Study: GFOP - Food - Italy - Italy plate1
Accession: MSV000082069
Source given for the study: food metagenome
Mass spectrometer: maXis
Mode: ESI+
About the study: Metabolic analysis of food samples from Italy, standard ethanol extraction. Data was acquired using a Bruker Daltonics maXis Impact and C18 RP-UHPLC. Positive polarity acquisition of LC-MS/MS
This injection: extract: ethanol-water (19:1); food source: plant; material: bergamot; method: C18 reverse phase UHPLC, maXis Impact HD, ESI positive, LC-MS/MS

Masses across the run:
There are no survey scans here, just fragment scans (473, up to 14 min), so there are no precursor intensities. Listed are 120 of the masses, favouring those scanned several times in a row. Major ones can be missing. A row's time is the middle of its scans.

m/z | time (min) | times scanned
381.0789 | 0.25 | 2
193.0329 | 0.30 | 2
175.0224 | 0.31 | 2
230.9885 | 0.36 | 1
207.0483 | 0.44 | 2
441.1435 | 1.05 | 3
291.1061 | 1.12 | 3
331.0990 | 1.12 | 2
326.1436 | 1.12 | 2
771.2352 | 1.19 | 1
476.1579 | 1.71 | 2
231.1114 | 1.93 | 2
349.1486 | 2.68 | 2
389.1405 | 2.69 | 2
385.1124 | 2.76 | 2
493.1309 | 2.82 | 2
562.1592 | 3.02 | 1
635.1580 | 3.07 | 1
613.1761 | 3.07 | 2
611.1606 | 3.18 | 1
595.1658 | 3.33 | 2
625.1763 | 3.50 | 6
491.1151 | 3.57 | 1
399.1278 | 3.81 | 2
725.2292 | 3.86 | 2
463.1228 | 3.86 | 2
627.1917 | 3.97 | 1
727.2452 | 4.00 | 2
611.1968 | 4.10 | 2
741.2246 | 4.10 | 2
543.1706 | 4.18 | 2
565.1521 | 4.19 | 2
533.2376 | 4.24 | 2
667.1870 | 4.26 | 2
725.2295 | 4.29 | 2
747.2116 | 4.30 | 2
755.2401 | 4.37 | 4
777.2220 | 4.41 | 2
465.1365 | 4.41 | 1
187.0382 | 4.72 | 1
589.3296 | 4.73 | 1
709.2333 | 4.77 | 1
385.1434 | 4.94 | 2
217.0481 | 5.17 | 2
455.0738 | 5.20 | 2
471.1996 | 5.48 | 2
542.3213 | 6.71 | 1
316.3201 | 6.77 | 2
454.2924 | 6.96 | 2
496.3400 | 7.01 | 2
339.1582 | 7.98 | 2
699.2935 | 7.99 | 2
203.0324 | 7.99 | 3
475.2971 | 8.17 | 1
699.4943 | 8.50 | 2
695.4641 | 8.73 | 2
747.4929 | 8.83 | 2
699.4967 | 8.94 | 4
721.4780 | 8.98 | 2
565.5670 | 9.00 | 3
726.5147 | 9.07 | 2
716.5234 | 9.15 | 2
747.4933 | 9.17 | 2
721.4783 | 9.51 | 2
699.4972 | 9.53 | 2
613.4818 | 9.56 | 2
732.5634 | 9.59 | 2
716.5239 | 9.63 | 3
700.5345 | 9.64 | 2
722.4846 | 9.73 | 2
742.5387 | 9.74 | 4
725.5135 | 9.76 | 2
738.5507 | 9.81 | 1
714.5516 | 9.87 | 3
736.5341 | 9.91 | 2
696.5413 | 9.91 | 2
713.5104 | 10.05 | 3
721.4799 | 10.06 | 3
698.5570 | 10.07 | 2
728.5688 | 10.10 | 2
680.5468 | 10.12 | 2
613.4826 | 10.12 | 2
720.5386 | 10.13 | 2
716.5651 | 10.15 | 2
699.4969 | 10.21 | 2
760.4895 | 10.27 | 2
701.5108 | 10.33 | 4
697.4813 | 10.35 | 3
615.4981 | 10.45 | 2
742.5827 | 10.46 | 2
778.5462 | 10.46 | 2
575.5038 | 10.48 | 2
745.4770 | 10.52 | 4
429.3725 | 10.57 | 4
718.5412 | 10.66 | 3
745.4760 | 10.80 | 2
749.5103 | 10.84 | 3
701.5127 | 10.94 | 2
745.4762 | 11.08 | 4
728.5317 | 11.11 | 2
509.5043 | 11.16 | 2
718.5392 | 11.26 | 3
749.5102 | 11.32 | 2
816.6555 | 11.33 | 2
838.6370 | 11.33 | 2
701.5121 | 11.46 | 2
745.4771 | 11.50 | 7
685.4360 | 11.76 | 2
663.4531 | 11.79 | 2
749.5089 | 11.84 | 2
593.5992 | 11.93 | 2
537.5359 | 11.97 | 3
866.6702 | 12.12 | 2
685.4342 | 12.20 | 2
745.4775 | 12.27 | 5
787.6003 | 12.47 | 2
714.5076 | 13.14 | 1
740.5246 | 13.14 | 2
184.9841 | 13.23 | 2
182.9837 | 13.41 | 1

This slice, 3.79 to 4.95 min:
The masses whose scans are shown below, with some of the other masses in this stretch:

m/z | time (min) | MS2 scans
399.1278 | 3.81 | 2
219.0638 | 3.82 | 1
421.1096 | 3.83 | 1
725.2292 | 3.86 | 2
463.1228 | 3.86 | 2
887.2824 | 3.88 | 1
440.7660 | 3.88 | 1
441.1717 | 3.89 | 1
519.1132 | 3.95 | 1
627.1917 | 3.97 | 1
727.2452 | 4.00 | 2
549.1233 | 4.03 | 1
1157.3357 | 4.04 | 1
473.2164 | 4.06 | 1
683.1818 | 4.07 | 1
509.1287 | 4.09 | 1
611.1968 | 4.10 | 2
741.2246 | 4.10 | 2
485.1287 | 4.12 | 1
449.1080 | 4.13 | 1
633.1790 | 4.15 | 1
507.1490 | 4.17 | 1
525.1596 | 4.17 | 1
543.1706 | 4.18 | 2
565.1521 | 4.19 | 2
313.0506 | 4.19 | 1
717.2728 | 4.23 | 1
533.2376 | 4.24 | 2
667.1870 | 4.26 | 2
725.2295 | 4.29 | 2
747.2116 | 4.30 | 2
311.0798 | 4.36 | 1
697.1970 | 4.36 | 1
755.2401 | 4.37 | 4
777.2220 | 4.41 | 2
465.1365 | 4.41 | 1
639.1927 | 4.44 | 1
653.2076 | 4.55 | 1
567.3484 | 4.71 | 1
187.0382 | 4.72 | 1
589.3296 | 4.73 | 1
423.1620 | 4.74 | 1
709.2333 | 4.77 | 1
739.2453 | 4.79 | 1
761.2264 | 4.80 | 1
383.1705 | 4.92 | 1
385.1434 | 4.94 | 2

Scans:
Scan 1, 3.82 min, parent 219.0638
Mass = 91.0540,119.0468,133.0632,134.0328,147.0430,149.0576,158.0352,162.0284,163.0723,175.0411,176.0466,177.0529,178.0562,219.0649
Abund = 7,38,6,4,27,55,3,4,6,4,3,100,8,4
Tentative composition C12H11O4+.
Assigned peaks: 91.0540: C7H7+; 119.0468: C8H7O+; 133.0632: C9H9O+ (loss of C3H2O3); 147.0430: C9H7O2+ (loss of C3H4O2); 149.0576: C9H9O2+ (loss of C3H2O2); 163.0723: C10H11O2+ (loss of C2O2); 177.0529: C10H9O3+ (loss of C2H2O); 219.0649: C12H11O4+ precursor
Candidates for C12H10O4 [M+H]+, with the chance of each: 1-(7-methylfuro[2,3-f][1,3]benzodioxol-6-yl)ethanone, CC(=O)c1oc2cc3c(cc2c1C)OCO3 7%; 3,4,6,7-tetrahydropyrano[3,2-g]chromene-2,8-dione, O=C1CCc2cc3c(cc2O1)OC(=O)CC3 3%; other 90%

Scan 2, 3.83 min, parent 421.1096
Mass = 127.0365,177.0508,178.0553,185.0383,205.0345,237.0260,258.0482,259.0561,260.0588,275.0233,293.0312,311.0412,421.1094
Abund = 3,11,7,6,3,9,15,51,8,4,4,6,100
C18H22NaO10+; most likely C18H22O10 as [M+Na]+. No structure assigned.
Assigned peaks: 177.0508: C8H10NaO3+; 205.0345: C7H9O7+; 259.0561: C12H12NaO5+; 421.1094: C18H22NaO10+ precursor
Candidates for C18H22O10 [M+Na]+, with the chance of each: Cnidioside B, COc1c(OC2OC(CO)C(O)C(O)C2O)c(CCC(=O)O)cc2ccoc12 20%; Picraquassioside A, COc1c(CCC(=O)O)c(OC2OC(CO)C(O)C(O)C2O)cc2occc12 5%; other 75%

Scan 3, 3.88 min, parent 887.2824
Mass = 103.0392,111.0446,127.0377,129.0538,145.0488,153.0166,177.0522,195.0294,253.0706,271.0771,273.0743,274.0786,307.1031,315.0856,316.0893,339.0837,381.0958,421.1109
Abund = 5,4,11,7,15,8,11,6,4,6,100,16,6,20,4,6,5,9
Ion formula C39H51O23+; adduct and structure open.
Assigned peaks: 103.0392: C4H7O3+; 111.0446: C6H7O2+; 127.0377: C6H7O3+; 129.0538: C6H9O3+; 145.0488: C6H9O4+; 153.0166: C7H5O4+; 177.0522: C10H9O3+; 253.0706: C12H13O6+; 271.0771: C12H15O7+; 273.0743: C15H13O5+; 315.0856: C17H15O6+; 339.0837: C19H15O6+

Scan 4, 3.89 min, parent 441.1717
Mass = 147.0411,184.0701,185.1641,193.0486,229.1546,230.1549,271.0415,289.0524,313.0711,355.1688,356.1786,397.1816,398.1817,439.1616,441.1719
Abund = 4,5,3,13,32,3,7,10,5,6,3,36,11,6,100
Tentative composition C19H30NaO10+. This ion alone may not settle the call.
Assigned peaks: 193.0486: C10H9O4+; 355.1688: C16H28NaO7+ (loss of C3H2O3); 397.1816: C18H30NaO8+ (loss of CO2); 441.1719: C19H30NaO10+ precursor

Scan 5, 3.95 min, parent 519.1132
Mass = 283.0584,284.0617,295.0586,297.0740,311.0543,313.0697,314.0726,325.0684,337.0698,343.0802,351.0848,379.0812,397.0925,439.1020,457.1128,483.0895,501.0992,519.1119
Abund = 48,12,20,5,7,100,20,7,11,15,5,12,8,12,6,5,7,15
C24H23O13+; most likely C24H22O13 as [M+H]+. No structure assigned.
Assigned peaks: 283.0584: C16H11O5+; 295.0586: C17H11O5+; 297.0740: C17H13O5+; 311.0543: C17H11O6+; 313.0697: C17H13O6+; 325.0684: C18H13O6+; 343.0802: C18H15O7+; 351.0848: C20H15O6+; 439.1020: C23H19O9+ (loss of CH4O4); 457.1128: C23H21O10+ (loss of CH2O3); 483.0895: C24H19O11+ (loss of 2 H2O); 501.0992: C24H21O12+ (loss of H2O); 519.1119: C24H23O13+ precursor

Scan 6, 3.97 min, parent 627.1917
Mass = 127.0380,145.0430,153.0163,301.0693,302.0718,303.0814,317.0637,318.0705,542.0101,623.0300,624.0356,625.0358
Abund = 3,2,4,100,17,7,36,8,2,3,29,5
Tentative composition C28H35O16+.
Assigned peaks: 301.0693: C16H13O6+; 303.0814: C16H15O6+; 317.0637: C16H13O7+

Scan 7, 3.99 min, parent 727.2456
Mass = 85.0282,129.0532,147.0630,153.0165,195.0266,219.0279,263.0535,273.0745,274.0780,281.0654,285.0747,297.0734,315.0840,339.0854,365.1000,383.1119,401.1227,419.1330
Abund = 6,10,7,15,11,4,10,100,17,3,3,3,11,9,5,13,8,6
C33H43O18+; most likely C33H42O18 as [M+H]+. No structure assigned. Class: Flavonoids.
Assigned peaks: 85.0282: C4H5O2+; 129.0532: C6H9O3+; 147.0630: C6H11O4+; 153.0165: C7H5O4+; 195.0266: C9H7O5+; 263.0535: C13H11O6+; 273.0745: C15H13O5+; 315.0840: C17H15O6+; 365.1000: C21H17O6+
Candidates for C33H42O18 [M+H]+, with the chance of each: Naringin 6''-rhamnoside, CC1OC(OCC2OC(Oc3cc(O)c4c(c3)OC(c3ccc(O)cc3)CC4=O)C(OC3OC(C)C(O)C(O)C3O)C(O)C2O)C(O)C(O)C1O 16%; CC1OC(OC2C(OC3C(Oc4cc(O)c5c(c4)OC(c4ccc(O)cc4)CC5=O)OC(CO)C(O)C3O)OC(C)C(O)C2O)C(O)C(O)C1O (in silico) 4%; other 80%

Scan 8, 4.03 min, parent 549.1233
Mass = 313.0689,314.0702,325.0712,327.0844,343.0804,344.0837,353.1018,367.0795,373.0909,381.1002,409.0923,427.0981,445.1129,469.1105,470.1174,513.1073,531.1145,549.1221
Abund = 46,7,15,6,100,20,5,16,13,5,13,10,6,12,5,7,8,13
C25H25O14+; most likely C25H24O14 as [M+H]+. No structure assigned.
Assigned peaks: 313.0689: C17H13O6+; 327.0844: C18H15O6+; 367.0795: C20H15O7+; 373.0909: C19H17O8+; 427.0981: C22H19O9+; 445.1129: C22H21O10+; 469.1105: C24H21O10+ (loss of CH4O4); 549.1221: C25H25O14+ precursor

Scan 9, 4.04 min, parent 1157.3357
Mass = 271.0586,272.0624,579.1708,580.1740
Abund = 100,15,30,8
Ion formula C54H61O28+; adduct and structure open.
Assigned peaks: 271.0586: C15H11O5+

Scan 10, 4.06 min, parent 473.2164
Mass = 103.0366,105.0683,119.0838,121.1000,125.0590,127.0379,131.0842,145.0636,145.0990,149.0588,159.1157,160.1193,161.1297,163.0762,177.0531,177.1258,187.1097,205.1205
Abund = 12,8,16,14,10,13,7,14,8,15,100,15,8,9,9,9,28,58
Low-mass fragments fit 159.1157 C12H15+, 103.0366 C4H7O3+. No formula scored well. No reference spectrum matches.

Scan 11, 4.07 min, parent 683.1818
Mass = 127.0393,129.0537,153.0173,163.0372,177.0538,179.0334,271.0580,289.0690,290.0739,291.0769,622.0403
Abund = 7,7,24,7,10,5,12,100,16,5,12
Ranked ion formulas (unconfirmed): C30H35O18+ 0.63. If right, neutral C30H34O18, [M+H]+. Assuming C30H35O18+: peaks explained: 289.0690 C15H13O6+, 271.0580 C15H11O5+, 179.0334 C9H7O4+, 177.0538 C10H9O3+, 163.0372 C9H7O3+, 153.0173 C7H5O4+, 129.0537 C6H9O3+, 127.0393 C6H7O3+. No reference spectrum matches.

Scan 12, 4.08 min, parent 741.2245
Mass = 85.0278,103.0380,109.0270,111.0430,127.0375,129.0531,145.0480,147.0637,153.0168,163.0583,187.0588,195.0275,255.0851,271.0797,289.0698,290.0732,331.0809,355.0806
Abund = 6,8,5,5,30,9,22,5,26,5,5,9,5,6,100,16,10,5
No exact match. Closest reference: Melitidin, CC1OC(OC2C(Oc3cc(O)c4c(c3)OC(c3ccc(O)cc3)CC4=O)OC(COC(=O)CC(C)(O)CC(=O)O)C(O)C2O)C(O)C(O)C1O ([M+H]+ 725.2287), shifted by +15.9949 (+O). 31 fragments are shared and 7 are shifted. Likely C33H40O19, observed as [M+H]+. Suggests an extra oxygen (hydroxylated or oxidized form).
Assigned peaks: 85.0278: C4H5O2+; 103.0380: C4H7O3+; 109.0270: C6H5O2+; 111.0430: C6H7O2+; 127.0375: C6H7O3+; 129.0531: C6H9O3+; 145.0480: C6H9O4+; 147.0637: C6H11O4+; 153.0168: C7H5O4+; 163.0583: C6H11O5+; 187.0588: C8H11O5+; 195.0275: C9H7O5+; 255.0851: C12H15O6+; 271.0797: C12H15O7+; 289.0698: C15H13O6+

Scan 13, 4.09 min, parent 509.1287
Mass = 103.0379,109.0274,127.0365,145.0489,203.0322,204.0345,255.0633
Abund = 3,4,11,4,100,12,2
Tentatively CC(O)(CC(=O)O)CC(=O)OCC1OC(Oc2c3ccoc3cc3oc(=O)ccc23)C(O)C(O)C1O or a related isomer (C23H24O13, [M+H]+).
Assigned peaks: 127.0365: C6H7O3+; 203.0322: C11H7O4+

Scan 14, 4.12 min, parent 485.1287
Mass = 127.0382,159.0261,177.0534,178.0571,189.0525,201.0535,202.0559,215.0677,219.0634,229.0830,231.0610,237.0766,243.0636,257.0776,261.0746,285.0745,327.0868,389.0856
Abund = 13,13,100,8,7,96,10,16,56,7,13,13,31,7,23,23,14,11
Tentative composition C21H25O13+.
Assigned peaks: 127.0382: C6H7O3+; 159.0261: C6H7O5+; 177.0534: C10H9O3+; 189.0525: C11H9O3+; 201.0535: C12H9O3+; 215.0677: C13H11O3+; 219.0634: C12H11O4+; 229.0830: C14H13O3+; 231.0610: C13H11O4+; 243.0636: C14H11O4+; 257.0776: C15H13O4+; 261.0746: C14H13O5+; 285.0745: C16H13O5+; 389.0856: C19H17O9+

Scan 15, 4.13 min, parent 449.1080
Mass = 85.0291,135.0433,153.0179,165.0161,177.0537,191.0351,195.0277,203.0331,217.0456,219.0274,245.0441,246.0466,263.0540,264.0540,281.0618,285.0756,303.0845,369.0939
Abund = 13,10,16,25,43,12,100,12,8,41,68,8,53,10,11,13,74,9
Tentative composition C21H21O11+.
Assigned peaks: 85.0291: C4H5O2+; 135.0433: C8H7O2+; 153.0179: C7H5O4+; 165.0161: C8H5O4+; 177.0537: C10H9O3+; 195.0277: C9H7O5+; 203.0331: C11H7O4+; 217.0456: C12H9O4+; 219.0274: C11H7O5+; 245.0441: C13H9O5+; 263.0540: C13H11O6+; 281.0618: C13H13O7+; 285.0756: C16H13O5+; 303.0845: C16H15O6+; 369.0939: C20H17O7+ (loss of CH4O4)

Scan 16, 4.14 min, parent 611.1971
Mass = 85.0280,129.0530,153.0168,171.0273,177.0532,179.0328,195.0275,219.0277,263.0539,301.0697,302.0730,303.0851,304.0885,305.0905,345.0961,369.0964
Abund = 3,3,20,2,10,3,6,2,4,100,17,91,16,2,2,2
Tentative: Hesperidin (C28H34O15, [M+H]+), COc1ccc(C2CC(=O)c3c(O)cc(OC4OC(COC5OC(C)C(O)C(O)C5O)C(O)C(O)C4O)cc3O2)cc1O, or a close isomer. The isomer Neohesperidin (COc1ccc(C2CC(=O)c3c(O)cc(OC4OC(CO)C(O)C(O)C4OC4OC(C)C(O)C(O)C4O)cc3O2)cc1O) fits about as well.
Assigned peaks: 85.0280: C4H5O2+; 129.0530: C6H9O3+; 153.0168: C7H5O4+; 171.0273: C7H7O5+; 177.0532: C10H9O3+; 179.0328: C9H7O4+; 195.0275: C9H7O5+; 219.0277: C11H7O5+; 263.0539: C13H11O6+; 301.0697: C16H13O6+; 303.0851: C16H15O6+

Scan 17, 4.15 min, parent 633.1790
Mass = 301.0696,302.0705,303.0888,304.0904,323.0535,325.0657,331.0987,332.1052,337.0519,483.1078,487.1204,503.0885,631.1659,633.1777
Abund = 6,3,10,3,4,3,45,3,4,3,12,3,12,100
Appears at about the same time as scan 16, and together they fit one molecule, C28H34O15, as [M+H]+ there and [M+Na]+ here. [M+Na]+ of C28H34O15; probably Hesperidin, COc1ccc(C2CC(=O)c3c(O)cc(OC4OC(COC5OC(C)C(O)C(O)C5O)C(O)C(O)C4O)cc3O2)cc1O or a near isomer.
Assigned peaks: 301.0696: C16H13O6+; 303.0888: C9H19O11+; 633.1777: C28H34NaO15+ precursor
Candidates for C28H34O15 [M+Na]+, with the chance of each: Hesperidin, COc1ccc(C2CC(=O)c3c(O)cc(OC4OC(COC5OC(C)C(O)C(O)C5O)C(O)C(O)C4O)cc3O2)cc1O 6%; COc1cc(C2CC(=O)c3c(O)cc(OC4OC(CO)C(O)C(O)C4OC4OC(C)C(O)C(O)C4O)cc3O2)ccc1O 4%; Neohesperidin, COc1ccc(C2CC(=O)c3c(O)cc(OC4OC(CO)C(O)C(O)C4OC4OC(C)C(O)C(O)C4O)cc3O2)cc1O 4%; other 86%

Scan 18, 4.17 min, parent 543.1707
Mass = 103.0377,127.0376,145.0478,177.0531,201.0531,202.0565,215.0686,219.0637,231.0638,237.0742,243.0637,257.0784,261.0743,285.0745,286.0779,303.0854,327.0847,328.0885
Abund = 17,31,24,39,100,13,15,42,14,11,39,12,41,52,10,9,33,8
C24H31O14+; most likely C24H30O14 as [M+H]+. No structure assigned.
Assigned peaks: 103.0377: C4H7O3+; 127.0376: C6H7O3+; 145.0478: C6H9O4+; 177.0531: C10H9O3+; 201.0531: C12H9O3+; 215.0686: C13H11O3+; 219.0637: C12H11O4+; 231.0638: C13H11O4+; 237.0742: C12H13O5+; 243.0637: C14H11O4+; 257.0784: C15H13O4+; 261.0743: C14H13O5+; 285.0745: C16H13O5+; 303.0854: C16H15O6+

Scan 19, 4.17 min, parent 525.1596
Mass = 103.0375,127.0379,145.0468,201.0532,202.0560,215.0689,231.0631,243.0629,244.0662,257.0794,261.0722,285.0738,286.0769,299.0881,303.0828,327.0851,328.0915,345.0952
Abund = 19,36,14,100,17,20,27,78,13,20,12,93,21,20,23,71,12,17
Elutes with scan 18, and the two masses fit one molecule, C24H30O14, as [M+H]+ there and [M+H-H2O]+ here. That would make the ion C24H29O13+.
Assigned peaks: 103.0375: C4H7O3+; 127.0379: C6H7O3+; 145.0468: C6H9O4+; 201.0532: C12H9O3+; 215.0689: C13H11O3+; 231.0631: C13H11O4+; 243.0629: C14H11O4+; 257.0794: C15H13O4+; 261.0722: C14H13O5+; 285.0738: C16H13O5+; 299.0881: C17H15O5+; 303.0828: C16H15O6+; 327.0851: C18H15O6+; 345.0952: C18H17O7+

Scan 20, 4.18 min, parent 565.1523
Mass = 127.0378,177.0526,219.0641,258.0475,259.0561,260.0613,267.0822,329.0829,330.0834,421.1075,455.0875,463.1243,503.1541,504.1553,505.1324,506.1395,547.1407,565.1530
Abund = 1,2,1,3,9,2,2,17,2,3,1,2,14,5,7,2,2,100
Comes out with scan 18, and together they fit one molecule, C24H30O14, as [M+H]+ there and [M+Na]+ here. Tentatively COc1c(CCC(=O)O)c(OC2OC(COC(=O)CC(C)(O)CC(=O)O)C(O)C(O)C2O)cc2occc12 or a related isomer (C24H30O14, [M+Na]+). Class: Saccharolipids.
Assigned peaks: 127.0378: C6H7O3+; 177.0526: C10H9O3+; 219.0641: C12H11O4+; 463.1243: C22H23O11+; 547.1407: C24H28NaO13+ (loss of H2O); 565.1530: C24H30NaO14+ precursor
Candidates for C24H30O14 [M+Na]+, with the chance of each: COc1c(CCC(=O)O)c(OC2OC(COC(=O)CC(C)(O)CC(=O)O)C(O)C(O)C2O)cc2occc12 41%; COc1c(OC2OC(COC(=O)CC(C)(O)CC(=O)O)C(O)C(O)C2O)c(CCC(=O)O)cc2ccoc12 (in silico) 6%; other 53%

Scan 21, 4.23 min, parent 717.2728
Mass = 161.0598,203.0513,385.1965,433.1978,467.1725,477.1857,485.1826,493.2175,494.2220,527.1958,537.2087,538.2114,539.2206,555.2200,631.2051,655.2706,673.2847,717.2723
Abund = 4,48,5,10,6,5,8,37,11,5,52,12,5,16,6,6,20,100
C34H46NaO15+; most likely C34H46O15 as [M+Na]+. No structure assigned.
Assigned peaks: 161.0598: C10H9O2+; 527.1958: C21H35O15+; 655.2706: C33H44NaO12+ (loss of CH2O3); 717.2723: C34H46NaO15+ precursor
Candidates for C34H46O15 [M+Na]+, with the chance of each: Nomilin glucoside, CC(=O)OC1CC(=O)OC(C)(C)C2CC(=O)C3(C)C(CCC(C)(C(OC4OC(CO)C(O)C(O)C4O)c4ccoc4)C34OC4C(=O)O)C12C 27%; other 73%

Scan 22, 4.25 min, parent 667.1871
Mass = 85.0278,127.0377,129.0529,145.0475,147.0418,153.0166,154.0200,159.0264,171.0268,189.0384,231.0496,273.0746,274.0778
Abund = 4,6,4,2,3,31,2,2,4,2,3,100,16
[M+H]+ of C30H34O17; probably 6''-O-Malonylnaringin, CC1OC(OC2C(Oc3cc(O)c4c(c3)OC(c3ccc(O)cc3)CC4=O)OC(COC(=O)CC(=O)O)C(O)C2O)C(O)C(O)C1O or a near isomer.
Assigned peaks: 85.0278: C4H5O2+; 127.0377: C6H7O3+; 153.0166: C7H5O4+; 171.0268: C7H7O5+; 273.0746: C15H13O5+

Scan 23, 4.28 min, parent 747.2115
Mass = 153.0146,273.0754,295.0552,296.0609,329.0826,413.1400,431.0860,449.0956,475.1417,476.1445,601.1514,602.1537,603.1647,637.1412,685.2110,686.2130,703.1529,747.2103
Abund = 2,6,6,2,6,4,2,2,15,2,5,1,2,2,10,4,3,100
Tentatively Melitidin, CC1OC(OC2C(Oc3cc(O)c4c(c3)OC(c3ccc(O)cc3)CC4=O)OC(COC(=O)CC(C)(O)CC(=O)O)C(O)C2O)C(O)C(O)C1O or a related isomer (C33H40O18, [M+Na]+).
Assigned peaks: 153.0146: C5H6NaO4+; 273.0754: C15H13O5+; 685.2110: C32H38NaO15+ (loss of CH2O3); 747.2103: C33H40NaO18+ precursor

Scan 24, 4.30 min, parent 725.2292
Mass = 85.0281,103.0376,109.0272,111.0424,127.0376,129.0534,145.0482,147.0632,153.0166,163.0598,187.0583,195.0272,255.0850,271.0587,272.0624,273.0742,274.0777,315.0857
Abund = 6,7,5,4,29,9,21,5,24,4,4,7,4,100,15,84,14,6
Appears at about the same time as scan 23, and together they fit one molecule, C33H40O18, as [M+Na]+ there and [M+H]+ here. Tentatively Melitidin, CC1OC(OC2C(Oc3cc(O)c4c(c3)OC(c3ccc(O)cc3)CC4=O)OC(COC(=O)CC(C)(O)CC(=O)O)C(O)C2O)C(O)C(O)C1O or a related isomer (C33H40O18, [M+H]+).
Assigned peaks: 85.0281: C4H5O2+; 103.0376: C4H7O3+; 109.0272: C6H5O2+; 111.0424: C6H7O2+; 127.0376: C6H7O3+; 129.0534: C6H9O3+; 145.0482: C6H9O4+; 147.0632: C6H11O4+; 153.0166: C7H5O4+; 187.0583: C8H11O5+; 195.0272: C9H7O5+; 255.0850: C12H15O6+; 271.0587: C15H11O5+; 273.0742: C15H13O5+; 315.0857: C17H15O6+

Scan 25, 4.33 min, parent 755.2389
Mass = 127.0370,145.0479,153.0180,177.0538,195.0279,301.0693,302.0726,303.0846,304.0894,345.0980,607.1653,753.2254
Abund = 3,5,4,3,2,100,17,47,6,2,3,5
C34H43O19+; most likely C34H42O19 as [M+H]+. No structure assigned.
Assigned peaks: 145.0479: C6H9O4+; 301.0693: C16H13O6+; 303.0846: C16H15O6+
Candidates for C34H42O19 [M+H]+, with the chance of each: Brutieridin, COc1ccc(C2CC(=O)c3c(O)cc(OC4OC(COC(=O)CC(C)(O)CC(=O)O)C(O)C(O)C4OC4OC(C)C(O)C(O)C4O)cc3O2)cc1O 23%; COc1cc(C2CC(=O)c3c(O)cc(OC4OC(COC(=O)CC(C)(O)CC(=O)O)C(O)C(O)C4OC4OC(C)C(O)C(O)C4O)cc3O2)ccc1O 18%; other 59%

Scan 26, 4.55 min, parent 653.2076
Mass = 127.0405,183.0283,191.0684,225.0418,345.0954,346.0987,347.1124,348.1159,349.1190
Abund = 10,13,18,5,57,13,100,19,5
Tentative composition C30H37O16+.
Assigned peaks: 183.0283: C8H7O5+; 191.0684: C11H11O3+; 345.0954: C18H17O7+

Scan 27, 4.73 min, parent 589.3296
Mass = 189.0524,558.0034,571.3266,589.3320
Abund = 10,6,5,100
Ion formula C27H46N6NaO7+; adduct and structure open. This ion alone may not settle the call.

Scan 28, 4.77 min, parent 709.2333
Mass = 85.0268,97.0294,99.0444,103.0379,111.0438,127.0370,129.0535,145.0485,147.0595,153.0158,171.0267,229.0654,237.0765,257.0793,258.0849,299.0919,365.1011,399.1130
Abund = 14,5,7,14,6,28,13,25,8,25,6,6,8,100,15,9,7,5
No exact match. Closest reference: Melitidin, CC1OC(OC2C(Oc3cc(O)c4c(c3)OC(c3ccc(O)cc3)CC4=O)OC(COC(=O)CC(C)(O)CC(=O)O)C(O)C2O)C(O)C(O)C1O ([M+H]+ 725.2287), shifted by -15.9949 (-O). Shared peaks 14, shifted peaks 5. Likely C33H40O17, observed as [M+H]+. Probably one oxygen fewer (a deoxy form); the site is not known. Treat the relationship as a lead only.
Assigned peaks: 85.0268: C4H5O2+; 99.0444: C5H7O2+; 103.0379: C4H7O3+; 111.0438: C6H7O2+; 127.0370: C6H7O3+; 129.0535: C6H9O3+; 145.0485: C6H9O4+; 153.0158: C7H5O4+; 171.0267: C7H7O5+; 257.0793: C15H13O4+

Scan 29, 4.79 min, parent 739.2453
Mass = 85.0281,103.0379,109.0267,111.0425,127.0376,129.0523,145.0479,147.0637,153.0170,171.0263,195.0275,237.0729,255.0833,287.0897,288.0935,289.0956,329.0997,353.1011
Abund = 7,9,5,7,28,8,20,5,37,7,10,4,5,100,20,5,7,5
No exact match. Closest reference: a known compound, COc1cc(C2CC(=O)c3c(O)cc(OC4OC(COC(=O)CC(C)(O)CC(=O)O)C(O)C(O)C4OC4OC(C)C(O)C(O)C4O)cc3O2)ccc1O ([M+H]+ 755.2393), shifted by -15.9949 (-O). 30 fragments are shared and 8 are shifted. Ion C34H43O18+, neutral C34H42O18. Suggests one oxygen fewer (a deoxy form).
Assigned peaks: 85.0281: C4H5O2+; 103.0379: C4H7O3+; 109.0267: C6H5O2+; 111.0425: C6H7O2+; 127.0376: C6H7O3+; 129.0523: C6H9O3+; 145.0479: C6H9O4+; 147.0637: C6H11O4+; 153.0170: C7H5O4+; 171.0263: C7H7O5+; 195.0275: C9H7O5+; 237.0729: C12H13O5+; 255.0833: C12H15O6+; 287.0897: C16H15O5+; 329.0997: C18H17O6+

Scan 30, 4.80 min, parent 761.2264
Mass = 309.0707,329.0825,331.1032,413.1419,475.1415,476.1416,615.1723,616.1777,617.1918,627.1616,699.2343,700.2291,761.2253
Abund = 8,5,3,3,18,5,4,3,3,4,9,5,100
Appears at about the same time as scan 29, and together they fit one molecule, C34H42O18, as [M+H]+ there and [M+Na]+ here. So this ion is probably C34H42NaO18+.

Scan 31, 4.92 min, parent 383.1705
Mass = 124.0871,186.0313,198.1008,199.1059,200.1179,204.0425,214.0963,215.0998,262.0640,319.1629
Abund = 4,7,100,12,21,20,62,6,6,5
Ranked ion formulas (unconfirmed): C20H23N4O4+ 0.44. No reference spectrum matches.

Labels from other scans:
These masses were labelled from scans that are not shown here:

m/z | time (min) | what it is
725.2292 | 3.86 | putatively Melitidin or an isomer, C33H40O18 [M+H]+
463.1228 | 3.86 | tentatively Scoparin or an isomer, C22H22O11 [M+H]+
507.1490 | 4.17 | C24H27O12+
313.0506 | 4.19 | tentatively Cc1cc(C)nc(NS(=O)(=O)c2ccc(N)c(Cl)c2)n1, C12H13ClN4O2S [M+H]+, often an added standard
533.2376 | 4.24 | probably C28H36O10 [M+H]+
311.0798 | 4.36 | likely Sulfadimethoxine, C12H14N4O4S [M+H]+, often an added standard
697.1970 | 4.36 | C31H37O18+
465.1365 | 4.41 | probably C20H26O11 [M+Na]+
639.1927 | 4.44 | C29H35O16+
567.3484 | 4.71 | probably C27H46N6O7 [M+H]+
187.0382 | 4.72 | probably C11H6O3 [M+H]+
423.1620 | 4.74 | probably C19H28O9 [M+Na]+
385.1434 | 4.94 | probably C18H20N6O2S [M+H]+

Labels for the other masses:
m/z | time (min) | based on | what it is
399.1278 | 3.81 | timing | probably [M+H]+ of the molecule that gives 421.1096 (C18H22O10)
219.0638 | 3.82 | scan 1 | tentatively C12H11O4+
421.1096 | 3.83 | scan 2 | probably C18H22O10 [M+Na]+
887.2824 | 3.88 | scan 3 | C39H51O23+
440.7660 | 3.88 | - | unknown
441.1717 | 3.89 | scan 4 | tentatively C19H30NaO10+
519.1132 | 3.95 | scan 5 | probably C24H22O13 [M+H]+
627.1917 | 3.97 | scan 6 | tentatively C28H35O16+
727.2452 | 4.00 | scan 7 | probably C33H42O18 [M+H]+
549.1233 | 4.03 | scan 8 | probably C25H24O14 [M+H]+
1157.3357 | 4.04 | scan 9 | C54H61O28+
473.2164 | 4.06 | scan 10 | unknown
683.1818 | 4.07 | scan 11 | unknown
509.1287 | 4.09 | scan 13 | tentatively CC(O)(CC(=O)O)CC(=O)OCC1OC(Oc2c3ccoc3cc3oc(=O)ccc23)C(O)C(O)C1O or an isomer, C23H24O13 [M+H]+
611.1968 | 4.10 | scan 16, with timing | probably [M+H]+ of the molecule that gives 633.1790 (likely Hesperidin or an isomer)
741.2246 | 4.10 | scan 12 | probably C33H40O19 [M+H]+
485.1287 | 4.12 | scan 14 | tentatively C21H25O13+
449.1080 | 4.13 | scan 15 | tentatively C21H21O11+
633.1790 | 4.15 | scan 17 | likely Hesperidin or an isomer, C28H34O15 [M+Na]+
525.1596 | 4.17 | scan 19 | tentatively C24H29O13+
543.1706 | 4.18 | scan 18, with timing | probably [M+H]+ of the molecule that gives 565.1521 (C24H30O14)
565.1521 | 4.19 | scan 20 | tentatively COc1c(CCC(=O)O)c(OC2OC(COC(=O)CC(C)(O)CC(=O)O)C(O)C(O)C2O)cc2occc12 or an isomer, C24H30O14 [M+Na]+
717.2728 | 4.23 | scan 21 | probably C34H46O15 [M+Na]+
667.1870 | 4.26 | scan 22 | likely 6''-O-Malonylnaringin or an isomer, C30H34O17 [M+H]+
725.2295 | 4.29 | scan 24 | tentatively Melitidin or an isomer, C33H40O18 [M+H]+
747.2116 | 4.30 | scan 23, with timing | probably [M+Na]+ of the molecule that gives 725.2295 (tentatively Melitidin or an isomer)
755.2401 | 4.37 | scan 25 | probably C34H42O19 [M+H]+
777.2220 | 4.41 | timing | probably [M+Na]+ of the molecule that gives 755.2401 (C34H42O19)
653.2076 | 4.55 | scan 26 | tentatively C30H37O16+
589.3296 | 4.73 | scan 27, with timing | probably [M+Na]+ of the molecule that gives 567.3484 (C27H46N6O7)
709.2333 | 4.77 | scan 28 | probably C33H40O17 [M+H]+
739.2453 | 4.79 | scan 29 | probably C34H42O18 [M+H]+
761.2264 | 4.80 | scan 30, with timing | probably [M+Na]+ of the molecule that gives 739.2453 (C34H42O18)
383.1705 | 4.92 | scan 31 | unknown

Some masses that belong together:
- At 3.83 min, 2 masses probably come from one molecule, C18H22O10: 421.1096 [M+Na]+ and 399.1278 [M+H]+.
- At 4.15 min, 2 masses probably come from one molecule, likely Hesperidin or an isomer (C28H34O15): 633.1790 [M+Na]+ and 611.1968 [M+H]+.
- At 4.19 min, 2 masses probably come from one molecule, tentatively COc1c(CCC(=O)O)c(OC2OC(COC(=O)CC(C)(O)CC(=O)O)C(O)C(O)C2O)cc2occc12 or an isomer (C24H30O14): 565.1521 [M+Na]+ and 543.1706 [M+H]+.
- At 4.29 min, 2 masses probably come from one molecule, tentatively Melitidin or an isomer (C33H40O18): 725.2295 [M+H]+ and 747.2116 [M+Na]+.
- At 4.37 min, 2 masses probably come from one molecule, C34H42O19: 755.2401 [M+H]+ and 777.2220 [M+Na]+.
- At 4.71 min, 2 masses probably come from one molecule, C27H46N6O7: 567.3484 [M+H]+ and 589.3296 [M+Na]+.
- At 4.79 min, 2 masses probably come from one molecule, C34H42O18: 739.2453 [M+H]+ and 761.2264 [M+Na]+.